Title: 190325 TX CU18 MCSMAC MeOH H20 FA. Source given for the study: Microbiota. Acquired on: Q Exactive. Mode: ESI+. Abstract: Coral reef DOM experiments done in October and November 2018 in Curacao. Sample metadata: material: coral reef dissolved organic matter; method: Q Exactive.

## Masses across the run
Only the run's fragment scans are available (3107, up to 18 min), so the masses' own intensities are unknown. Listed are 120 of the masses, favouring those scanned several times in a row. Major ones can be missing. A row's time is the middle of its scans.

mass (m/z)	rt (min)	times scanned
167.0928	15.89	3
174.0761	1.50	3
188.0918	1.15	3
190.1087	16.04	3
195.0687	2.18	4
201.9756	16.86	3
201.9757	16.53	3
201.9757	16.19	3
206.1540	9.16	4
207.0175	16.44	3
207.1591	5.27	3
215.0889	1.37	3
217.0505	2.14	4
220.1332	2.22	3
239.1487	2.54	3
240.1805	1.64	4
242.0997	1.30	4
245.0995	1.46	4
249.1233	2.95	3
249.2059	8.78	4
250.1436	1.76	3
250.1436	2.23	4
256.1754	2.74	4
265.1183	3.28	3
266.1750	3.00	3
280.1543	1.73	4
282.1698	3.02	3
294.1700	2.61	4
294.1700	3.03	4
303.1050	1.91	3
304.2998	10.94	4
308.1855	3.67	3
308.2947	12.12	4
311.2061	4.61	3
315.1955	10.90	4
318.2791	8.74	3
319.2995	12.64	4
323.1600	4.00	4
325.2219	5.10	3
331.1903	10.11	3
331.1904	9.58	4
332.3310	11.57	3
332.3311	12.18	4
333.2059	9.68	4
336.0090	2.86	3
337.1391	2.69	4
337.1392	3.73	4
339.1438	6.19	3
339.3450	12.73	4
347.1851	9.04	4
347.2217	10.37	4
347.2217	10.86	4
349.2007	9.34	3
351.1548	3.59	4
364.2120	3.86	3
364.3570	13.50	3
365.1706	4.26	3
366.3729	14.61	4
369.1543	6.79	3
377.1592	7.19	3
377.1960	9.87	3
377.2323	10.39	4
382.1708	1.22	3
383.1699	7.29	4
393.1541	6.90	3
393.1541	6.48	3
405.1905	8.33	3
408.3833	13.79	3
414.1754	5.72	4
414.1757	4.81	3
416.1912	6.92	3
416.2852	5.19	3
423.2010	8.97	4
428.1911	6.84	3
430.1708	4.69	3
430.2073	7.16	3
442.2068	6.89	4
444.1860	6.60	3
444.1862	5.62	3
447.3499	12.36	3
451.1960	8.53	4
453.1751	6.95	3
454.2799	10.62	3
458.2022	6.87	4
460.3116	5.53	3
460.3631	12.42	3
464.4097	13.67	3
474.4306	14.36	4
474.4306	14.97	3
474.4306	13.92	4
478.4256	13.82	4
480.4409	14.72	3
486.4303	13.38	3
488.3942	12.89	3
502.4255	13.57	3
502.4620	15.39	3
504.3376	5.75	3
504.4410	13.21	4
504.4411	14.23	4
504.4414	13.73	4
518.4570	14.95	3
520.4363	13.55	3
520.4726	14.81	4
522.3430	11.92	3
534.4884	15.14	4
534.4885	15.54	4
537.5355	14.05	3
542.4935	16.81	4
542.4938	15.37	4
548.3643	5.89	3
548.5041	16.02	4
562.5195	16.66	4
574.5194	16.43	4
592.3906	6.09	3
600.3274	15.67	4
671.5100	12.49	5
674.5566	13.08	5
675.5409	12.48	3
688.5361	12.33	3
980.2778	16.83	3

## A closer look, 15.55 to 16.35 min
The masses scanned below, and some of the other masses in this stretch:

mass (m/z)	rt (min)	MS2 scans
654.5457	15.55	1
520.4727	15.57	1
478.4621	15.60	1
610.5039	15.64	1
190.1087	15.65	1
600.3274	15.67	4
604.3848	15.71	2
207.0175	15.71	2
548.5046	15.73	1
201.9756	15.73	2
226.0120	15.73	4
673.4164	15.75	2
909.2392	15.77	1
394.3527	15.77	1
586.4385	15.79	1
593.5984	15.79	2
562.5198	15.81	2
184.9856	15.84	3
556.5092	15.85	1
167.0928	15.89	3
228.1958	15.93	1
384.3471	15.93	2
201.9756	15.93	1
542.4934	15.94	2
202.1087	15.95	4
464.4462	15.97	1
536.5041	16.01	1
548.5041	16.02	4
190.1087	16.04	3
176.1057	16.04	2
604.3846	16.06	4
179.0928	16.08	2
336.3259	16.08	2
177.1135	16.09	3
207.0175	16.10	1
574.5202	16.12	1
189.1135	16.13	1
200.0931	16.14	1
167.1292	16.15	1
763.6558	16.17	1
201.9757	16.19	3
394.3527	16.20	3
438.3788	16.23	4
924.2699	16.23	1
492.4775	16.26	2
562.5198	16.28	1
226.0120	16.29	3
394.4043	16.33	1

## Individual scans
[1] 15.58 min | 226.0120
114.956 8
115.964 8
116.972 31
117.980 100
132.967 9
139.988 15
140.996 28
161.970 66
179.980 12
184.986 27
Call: Reads as inorganic or metal-containing ion.

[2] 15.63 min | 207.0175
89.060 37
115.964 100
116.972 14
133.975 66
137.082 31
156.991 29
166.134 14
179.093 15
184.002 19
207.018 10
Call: Unassigned.

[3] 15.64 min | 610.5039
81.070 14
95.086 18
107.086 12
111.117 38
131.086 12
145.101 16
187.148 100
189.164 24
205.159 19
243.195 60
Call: Best ion formula, uncertain: C36H68NO6+.
Peak assignments:
m/z 243.195 C14H27O3+
m/z 205.159 C14H21O+
m/z 189.164 C14H21+
m/z 187.148 C14H19+
m/z 145.101 C11H13+
m/z 131.086 C10H11+
m/z 111.117 C8H15+
m/z 107.086 C8H11+
m/z 95.086 C7H11+
m/z 81.070 C6H9+

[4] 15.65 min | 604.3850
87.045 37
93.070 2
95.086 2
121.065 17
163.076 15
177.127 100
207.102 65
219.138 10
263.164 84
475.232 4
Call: [M+NH4]+ of C34H50O8, probably Cc1cc(CCC(=O)OCCOCCOCCOC(=O)CCc2cc(C)c(O)c(C(C)(C)C)c2)cc(C(C)(C)C)c1O. Likely class: Benzene and substituted derivatives.
Candidates for C34H50O8 [M+NH4]+, with the chance of each:
Cc1cc(CCC(=O)OCCOCCOCCOC(=O)CCc2cc(C)c(O)c(C(C)(C)C)c2)cc(C(C)(C)C)c1O (0.84)
none of these (0.16)
Peak assignments:
m/z 475.232 C26H35O8+
m/z 263.164 C16H23O3+ (*CCOC(=O)CCc1cc(C)c(O)c(C(C)(C)C)c1)
m/z 219.138 C14H19O2+ (*C(=O)CCc1cc(C)c(O)c(C(C)(C)C)c1)
m/z 207.102 C12H15O3+
m/z 177.127 C12H17O+ (*Cc1cc(C)c(O)c(C(C)(C)C)c1)
m/z 163.076 C10H11O2+
m/z 121.065 C8H9O+
m/z 87.045 C4H7O2+

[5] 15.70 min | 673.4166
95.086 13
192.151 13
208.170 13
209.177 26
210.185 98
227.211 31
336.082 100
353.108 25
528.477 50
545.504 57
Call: Best ion formula, uncertain: C36H57N4O8+.
Peak assignments:
m/z 227.211 C13H27N2O+
m/z 210.185 C13H24NO+
m/z 208.170 C13H22NO+
m/z 192.151 C11H18N3+
m/z 95.086 C7H11+

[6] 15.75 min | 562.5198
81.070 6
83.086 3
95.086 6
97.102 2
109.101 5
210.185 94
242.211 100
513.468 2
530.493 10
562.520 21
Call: Best ion formula, uncertain: C36H68NO3+.
Peak assignments:
m/z 562.520 C36H68NO3+ (precursor)
m/z 530.493 C35H64NO2+ (CH4O lost)
m/z 242.211 C14H28NO2+
m/z 210.185 C13H24NO+
m/z 109.101 C8H13+
m/z 95.086 C7H11+
m/z 81.070 C6H9+

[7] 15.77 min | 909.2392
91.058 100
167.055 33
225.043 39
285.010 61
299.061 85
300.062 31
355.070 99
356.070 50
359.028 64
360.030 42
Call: Reads as siloxane background ion.

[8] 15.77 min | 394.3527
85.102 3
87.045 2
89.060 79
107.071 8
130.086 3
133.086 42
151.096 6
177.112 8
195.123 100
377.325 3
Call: Likely formula C21H44O5 ([M+NH4]+, ion C21H48NO5+). Likely class: Organooxygen compounds.
Candidates for C21H44O5 [M+NH4]+, with the chance of each:
2-[2-[2-(2-tridecoxyethoxy)ethoxy]ethoxy]ethanol, CCCCCCCCCCCCCOCCOCCOCCOCCO (0.13)
2-[2-[2-(2-tridecan-7-yloxyethoxy)ethoxy]ethoxy]ethanol, CCCCCCC(CCCCCC)OCCOCCOCCOCCO (0.06)
CCCCCCCCCCCC(C)OCCOCCOCCOCCO (in silico) (0.04)
none of these (0.77)
Peak assignments:
m/z 195.123 C8H19O5+
m/z 151.096 C6H15O4+
m/z 107.071 C4H11O3+

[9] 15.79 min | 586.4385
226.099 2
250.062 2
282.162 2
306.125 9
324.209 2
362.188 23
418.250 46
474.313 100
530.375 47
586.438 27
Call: Likely formula C36H60NO3P ([M+H]+, ion C36H61NO3P+).

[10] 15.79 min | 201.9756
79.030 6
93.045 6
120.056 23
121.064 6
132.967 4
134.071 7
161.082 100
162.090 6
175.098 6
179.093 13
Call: Not annotated.

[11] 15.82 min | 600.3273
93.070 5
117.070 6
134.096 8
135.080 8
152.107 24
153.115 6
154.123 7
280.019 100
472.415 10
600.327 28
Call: Fragments with one fitting formula: 154.123 C9H16NO+, 152.107 C9H14NO+, 135.080 C9H11O+, 134.096 C9H12N+, 117.070 C9H9+, 93.070 C7H9+.

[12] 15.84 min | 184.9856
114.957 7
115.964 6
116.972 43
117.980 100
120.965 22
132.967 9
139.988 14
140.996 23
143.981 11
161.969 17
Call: Reads as inorganic or metal-containing ion.

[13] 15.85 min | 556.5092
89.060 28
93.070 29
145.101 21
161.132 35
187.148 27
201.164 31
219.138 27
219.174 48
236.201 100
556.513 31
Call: Fragments with one fitting formula: 161.132 C12H17+, 145.101 C11H13+, 93.070 C7H9+, 89.060 C4H9O2+. Possible markers: 89.060 (polyethylene glycol unit).

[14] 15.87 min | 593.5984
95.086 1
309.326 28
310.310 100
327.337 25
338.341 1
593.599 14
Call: Likely CCCCCCCCCCCCCCCCCC(=O)NCCNC(=O)CCCCCCCCCCCCCCCCC or a close isomer (C38H76N2O2, [M+H]+). Likely class: Fatty Acyls.
Peak assignments:
m/z 593.599 C38H77N2O2+ (precursor)
m/z 327.337 C20H43N2O+
m/z 310.310 C20H40NO+
m/z 309.326 C20H41N2+

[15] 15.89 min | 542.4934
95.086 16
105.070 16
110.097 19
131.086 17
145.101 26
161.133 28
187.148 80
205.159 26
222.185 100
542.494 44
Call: Fragments with one fitting formula: 161.133 C12H17+, 145.101 C11H13+, 131.086 C10H11+, 110.097 C7H12N+, 105.070 C8H9+, 95.086 C7H11+.

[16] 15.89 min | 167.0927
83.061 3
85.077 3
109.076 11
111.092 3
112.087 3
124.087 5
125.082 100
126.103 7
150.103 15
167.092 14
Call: Likely formula C7H10N4O ([M+H]+, ion C7H11N4O+). Likely class: Organonitrogen compounds.
Candidates for C7H10N4O [M+H]+, with the chance of each:
CC(=O)Nc1nc(C)nc(C)n1 (in silico) (0.06)
CC(=O)Nc1nnc(C)c(C)n1 (in silico) (0.05)
N-[6-(methylamino)pyrimidin-4-yl]acetamide, CNc1cc(NC(C)=O)ncn1 (0.04)
none of these (0.85)
Peak assignments:
m/z 167.092 C7H11N4O+ (precursor)
m/z 125.082 C5H9N4+ (C2H2O lost)
m/z 124.087 C6H10N3+ (HNCO lost)
m/z 109.076 C6H9N2+ (CH2N2O lost)

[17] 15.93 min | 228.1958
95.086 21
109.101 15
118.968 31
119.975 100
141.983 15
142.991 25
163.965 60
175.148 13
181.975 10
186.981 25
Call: Best ion formula, uncertain: C13H26NO2+. Much of the strong signal is not assigned to this ion.

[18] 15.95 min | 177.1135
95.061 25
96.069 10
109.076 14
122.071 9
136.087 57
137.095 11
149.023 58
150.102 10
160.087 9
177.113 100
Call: The ion is C9H13N4+.
Peak assignments:
m/z 177.113 C9H13N4+ (precursor)
m/z 160.087 C9H10N3+ (NH3 lost)
m/z 150.102 C8H12N3+ (HCN lost)
m/z 137.095 C7H11N3+•
m/z 136.087 C7H10N3+ (C2H3N lost)
m/z 122.071 C6H8N3+ (C3H5N lost)
m/z 109.076 C6H9N2+ (C3H4N2 lost)
m/z 95.061 C5H7N2+ (C4H6N2 lost)

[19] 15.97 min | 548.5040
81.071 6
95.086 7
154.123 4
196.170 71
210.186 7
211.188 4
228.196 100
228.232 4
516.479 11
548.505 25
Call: Candidate ion formulas, none certain: C35H66NO3+ 0.88. Under C35H66NO3+: fragments: 516.479 C34H62NO2+, 228.232 C14H30NO+, 228.196 C13H26NO2+, 210.186 C13H24NO+, 196.170 C12H22NO+, 154.123 C9H16NO+, 95.086 C7H11+, 81.071 C6H9+. Precursor loses CH4O to 516.479.

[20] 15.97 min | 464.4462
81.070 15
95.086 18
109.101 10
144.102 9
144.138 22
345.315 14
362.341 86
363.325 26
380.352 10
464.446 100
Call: Best ion formula, uncertain: C30H58NO2+.

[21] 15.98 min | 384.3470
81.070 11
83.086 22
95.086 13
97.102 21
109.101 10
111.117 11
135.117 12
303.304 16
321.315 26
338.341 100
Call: The ion is C23H46NO3+.

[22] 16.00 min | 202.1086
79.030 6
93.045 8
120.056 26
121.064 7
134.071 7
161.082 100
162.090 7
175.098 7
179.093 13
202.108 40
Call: The ion is C10H12N5+.
Peak assignments:
m/z 202.108 C10H12N5+ (precursor)
m/z 175.098 C9H11N4+ (HCN lost)
m/z 161.082 C8H9N4+ (C2H3N lost)
m/z 134.071 C7H8N3+ (C3H4N2 lost)
m/z 120.056 C6H6N3+ (C4H6N2 lost)
m/z 93.045 C5H5N2+
m/z 79.030 C4H3N2+

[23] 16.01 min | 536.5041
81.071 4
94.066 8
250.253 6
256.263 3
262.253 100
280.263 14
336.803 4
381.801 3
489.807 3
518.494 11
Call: Likely formula C34H65NO3 ([M+H]+, ion C34H66NO3+).
Peak assignments:
m/z 518.494 C34H64NO2+ (H2O lost)
m/z 280.263 C18H34NO+
m/z 262.253 C18H32N+
m/z 250.253 C17H32N+
m/z 94.066 C6H8N+

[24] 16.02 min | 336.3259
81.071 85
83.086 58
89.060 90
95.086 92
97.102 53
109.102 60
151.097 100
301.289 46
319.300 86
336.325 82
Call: Best ion formula, uncertain: C22H42NO+.
Peak assignments:
m/z 336.325 C22H42NO+ (precursor)
m/z 319.300 C22H39O+ (NH3 lost)
m/z 301.289 C22H37+ (H2O + NH3 lost)
m/z 109.102 C8H13+
m/z 97.102 C7H13+
m/z 95.086 C7H11+
m/z 83.086 C6H11+
m/z 81.071 C6H9+

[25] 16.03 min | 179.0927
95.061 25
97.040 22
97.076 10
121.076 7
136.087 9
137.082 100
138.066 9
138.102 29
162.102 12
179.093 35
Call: Likely formula C8H10N4O ([M+H]+, ion C8H11N4O+).
Peak assignments:
m/z 179.093 C8H11N4O+ (precursor)
m/z 138.066 C6H8N3O+ (C2H3N lost)
m/z 137.082 C6H9N4+ (C2H2O lost)
m/z 136.087 C7H10N3+ (HNCO lost)
m/z 121.076 C7H9N2+ (CH2N2O lost)
m/z 97.076 C5H9N2+ (C3H2N2O lost)
m/z 97.040 C4H5N2O+ (C4H6N2 lost)
m/z 95.061 C5H7N2+ (C3H4N2O lost)

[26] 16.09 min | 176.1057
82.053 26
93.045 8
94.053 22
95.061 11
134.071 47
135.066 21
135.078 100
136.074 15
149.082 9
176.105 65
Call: Fragments with one fitting formula: 149.082 C7H9N4+, 134.071 C7H8N3+.

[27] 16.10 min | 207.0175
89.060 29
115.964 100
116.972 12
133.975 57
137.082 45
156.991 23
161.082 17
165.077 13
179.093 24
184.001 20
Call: Not annotated.

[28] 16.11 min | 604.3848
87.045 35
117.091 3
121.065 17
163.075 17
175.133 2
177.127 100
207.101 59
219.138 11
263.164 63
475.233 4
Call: [M+NH4]+ of C34H50O8, probably Cc1cc(CCC(=O)OCCOCCOCCOC(=O)CCc2cc(C)c(O)c(C(C)(C)C)c2)cc(C(C)(C)C)c1O. Likely class: Benzene and substituted derivatives.
Candidates for C34H50O8 [M+NH4]+, with the chance of each:
Cc1cc(CCC(=O)OCCOCCOCCOC(=O)CCc2cc(C)c(O)c(C(C)(C)C)c2)cc(C(C)(C)C)c1O (0.84)
none of these (0.16)
Peak assignments:
m/z 263.164 C16H23O3+ (*CCOC(=O)CCc1cc(C)c(O)c(C(C)(C)C)c1)
m/z 219.138 C14H19O2+ (*C(=O)CCc1cc(C)c(O)c(C(C)(C)C)c1)
m/z 207.101 C12H15O3+
m/z 177.127 C12H17O+ (*Cc1cc(C)c(O)c(C(C)(C)C)c1)
m/z 163.075 C10H11O2+
m/z 121.065 C8H9O+
m/z 87.045 C4H7O2+

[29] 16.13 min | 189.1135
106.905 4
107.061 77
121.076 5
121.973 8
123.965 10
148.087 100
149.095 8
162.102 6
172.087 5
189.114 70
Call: The ion is C10H13N4+.
Peak assignments:
m/z 189.114 C10H13N4+ (precursor)
m/z 172.087 C10H10N3+ (NH3 lost)
m/z 162.102 C9H12N3+ (HCN lost)
m/z 148.087 C8H10N3+ (C2H3N lost)
m/z 121.076 C7H9N2+ (C3H4N2 lost)
m/z 107.061 C6H7N2+ (C4H6N2 lost)

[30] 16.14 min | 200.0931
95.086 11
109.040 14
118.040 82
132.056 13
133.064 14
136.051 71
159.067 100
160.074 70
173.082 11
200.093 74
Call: The ion is C10H10N5+.
Peak assignments:
m/z 200.093 C10H10N5+ (precursor)
m/z 173.082 C9H9N4+ (HCN lost)
m/z 160.074 C8H8N4+•
m/z 159.067 C8H7N4+ (C2H3N lost)
m/z 133.064 C7H7N3+•
m/z 132.056 C7H6N3+ (C3H4N2 lost)
m/z 118.040 C6H4N3+ (C4H6N2 lost)

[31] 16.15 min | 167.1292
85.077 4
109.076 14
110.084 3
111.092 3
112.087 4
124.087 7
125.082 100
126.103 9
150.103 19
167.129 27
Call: The ion is C8H15N4+.
Peak assignments:
m/z 167.129 C8H15N4+ (precursor)
m/z 150.103 C8H12N3+ (NH3 lost)
m/z 126.103 C6H12N3+ (C2H3N lost)
m/z 125.082 C5H9N4+ (C3H6 lost)
m/z 124.087 C6H10N3+ (C2H5N lost)
m/z 112.087 C5H10N3+ (C3H5N lost)
m/z 109.076 C6H9N2+ (C2H6N2 lost)

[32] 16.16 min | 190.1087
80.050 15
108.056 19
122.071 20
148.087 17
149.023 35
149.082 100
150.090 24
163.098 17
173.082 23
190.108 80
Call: The ion is C9H12N5+.
Peak assignments:
m/z 190.108 C9H12N5+ (precursor)
m/z 173.082 C9H9N4+ (NH3 lost)
m/z 163.098 C8H11N4+ (HCN lost)
m/z 150.090 C7H10N4+•
m/z 149.082 C7H9N4+ (C2H3N lost)
m/z 148.087 C8H10N3+ (CH2N2 lost)
m/z 122.071 C6H8N3+ (C3H4N2 lost)
m/z 108.056 C5H6N3+ (C4H6N2 lost)
m/z 80.050 C5H6N+

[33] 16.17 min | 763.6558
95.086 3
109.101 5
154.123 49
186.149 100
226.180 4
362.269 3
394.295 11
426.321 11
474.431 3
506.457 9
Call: Best ion formula, uncertain: C46H87N2O6+.
Peak assignments:
m/z 506.457 C32H60NO3+
m/z 426.321 C24H44NO5+
m/z 394.295 C23H40NO4+
m/z 186.149 C10H20NO2+
m/z 154.123 C9H16NO+
m/z 109.101 C8H13+

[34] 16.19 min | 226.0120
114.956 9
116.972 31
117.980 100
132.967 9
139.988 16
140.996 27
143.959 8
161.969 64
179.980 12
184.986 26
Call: Reads as inorganic or metal-containing ion.

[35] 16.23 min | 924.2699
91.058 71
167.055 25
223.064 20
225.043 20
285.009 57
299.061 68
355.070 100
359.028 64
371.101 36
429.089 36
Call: Reads as siloxane background ion.

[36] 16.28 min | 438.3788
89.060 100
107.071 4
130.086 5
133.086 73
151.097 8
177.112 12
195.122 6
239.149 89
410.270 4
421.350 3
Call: Likely formula C23H48O6 ([M+NH4]+, ion C23H52NO6+). Likely class: Organooxygen compounds.
Candidates for C23H48O6 [M+NH4]+, with the chance of each:
2-[2-[2-[2-(2-tridecoxyethoxy)ethoxy]ethoxy]ethoxy]ethanol, CCCCCCCCCCCCCOCCOCCOCCOCCOCCO (0.20)
CCCCCCCCCCCC(C)OCCOCCOCCOCCOCCO (in silico) (0.11)
none of these (0.69)
Peak assignments:
m/z 239.149 C10H23O6+
m/z 195.122 C8H19O5+
m/z 151.097 C6H15O4+

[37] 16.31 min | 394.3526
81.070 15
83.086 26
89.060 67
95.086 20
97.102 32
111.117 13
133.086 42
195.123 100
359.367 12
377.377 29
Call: Best ion formula, uncertain: C21H48NO5+.
Candidates for C21H44O5 [M+NH4]+, with the chance of each:
2-[2-[2-(2-tridecoxyethoxy)ethoxy]ethoxy]ethanol, CCCCCCCCCCCCCOCCOCCOCCOCCO (0.29)
none of these (0.71)
Peak assignments:
m/z 195.123 C8H19O5+
m/z 111.117 C8H15+
m/z 97.102 C7H13+
m/z 95.086 C7H11+
m/z 83.086 C6H11+
m/z 81.070 C6H9+

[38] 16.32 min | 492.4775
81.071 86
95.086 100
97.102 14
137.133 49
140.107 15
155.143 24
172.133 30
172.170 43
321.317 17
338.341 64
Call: Best ion formula, uncertain: C32H62NO2+.
Peak assignments:
m/z 321.317 C22H41O+
m/z 172.170 C10H22NO+
m/z 172.133 C9H18NO2+
m/z 155.143 C10H19O+
m/z 140.107 C8H14NO+
m/z 137.133 C10H17+
m/z 97.102 C7H13+
m/z 95.086 C7H11+
m/z 81.071 C6H9+

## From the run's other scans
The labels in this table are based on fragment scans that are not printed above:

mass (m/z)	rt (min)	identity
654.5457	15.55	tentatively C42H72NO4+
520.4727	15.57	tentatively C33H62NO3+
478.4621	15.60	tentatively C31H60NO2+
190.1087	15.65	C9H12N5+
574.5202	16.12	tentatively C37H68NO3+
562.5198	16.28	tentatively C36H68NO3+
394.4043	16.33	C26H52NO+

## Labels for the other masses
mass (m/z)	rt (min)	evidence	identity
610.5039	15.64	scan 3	tentatively C36H68NO6+
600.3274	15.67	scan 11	not assigned
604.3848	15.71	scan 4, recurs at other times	likely Cc1cc(CCC(=O)OCCOCCOCCOC(=O)CCc2cc(C)c(O)c(C(C)(C)C)c2)cc(C(C)(C)C)c1O, C34H50O8 [M+NH4]+, usually a lab contaminant (perhaps background, or a peak's tail)
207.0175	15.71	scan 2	not assigned
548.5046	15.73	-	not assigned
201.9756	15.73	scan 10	not assigned
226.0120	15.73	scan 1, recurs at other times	probably an inorganic or metal-containing ion (perhaps background, or a peak's tail)
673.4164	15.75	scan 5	tentatively C36H57N4O8+
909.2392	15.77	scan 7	probably a siloxane background ion
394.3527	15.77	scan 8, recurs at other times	probably C21H44O5 [M+NH4]+ (perhaps background, or a peak's tail)
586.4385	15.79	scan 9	probably C36H60NO3P [M+H]+
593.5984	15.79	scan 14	likely CCCCCCCCCCCCCCCCCC(=O)NCCNC(=O)CCCCCCCCCCCCCCCCC or an isomer, C38H76N2O2 [M+H]+, usually a lab contaminant
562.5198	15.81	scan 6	tentatively C36H68NO3+
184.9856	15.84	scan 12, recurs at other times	probably an inorganic or metal-containing ion (perhaps background, or a peak's tail)
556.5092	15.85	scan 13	not assigned
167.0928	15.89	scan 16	probably C7H10N4O [M+H]+
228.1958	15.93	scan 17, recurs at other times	tentatively C13H26NO2+ (the spectrum may be mixed) (perhaps background, or a peak's tail)
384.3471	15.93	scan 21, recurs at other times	probably C23H46NO3+ (perhaps background, or a peak's tail)
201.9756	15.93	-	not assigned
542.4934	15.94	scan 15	not assigned
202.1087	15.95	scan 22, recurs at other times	C10H12N5+ (perhaps background, or a peak's tail)
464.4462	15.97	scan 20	tentatively C30H58NO2+
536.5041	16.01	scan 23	probably C34H65NO3 [M+H]+
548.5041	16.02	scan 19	not assigned
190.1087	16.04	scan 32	C9H12N5+
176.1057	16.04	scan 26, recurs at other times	not assigned (perhaps background, or a peak's tail)
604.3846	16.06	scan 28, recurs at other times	likely Cc1cc(CCC(=O)OCCOCCOCCOC(=O)CCc2cc(C)c(O)c(C(C)(C)C)c2)cc(C(C)(C)C)c1O, C34H50O8 [M+NH4]+, usually a lab contaminant (perhaps background, or a peak's tail)
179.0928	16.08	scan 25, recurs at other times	probably C8H10N4O [M+H]+ (perhaps background, or a peak's tail)
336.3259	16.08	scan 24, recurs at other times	tentatively C22H42NO+ (perhaps background, or a peak's tail)
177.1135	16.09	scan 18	C9H13N4+
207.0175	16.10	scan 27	not assigned
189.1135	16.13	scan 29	C10H13N4+
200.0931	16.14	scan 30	C10H10N5+
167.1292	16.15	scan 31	C8H15N4+
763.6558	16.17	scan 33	tentatively C46H87N2O6+
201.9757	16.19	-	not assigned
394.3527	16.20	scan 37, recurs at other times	tentatively C21H48NO5+ (perhaps background, or a peak's tail)
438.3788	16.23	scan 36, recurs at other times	probably C23H48O6 [M+NH4]+ (perhaps background, or a peak's tail)
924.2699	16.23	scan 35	probably a siloxane background ion
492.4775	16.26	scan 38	tentatively C32H62NO2+
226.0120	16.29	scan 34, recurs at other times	probably an inorganic or metal-containing ion (perhaps background, or a peak's tail)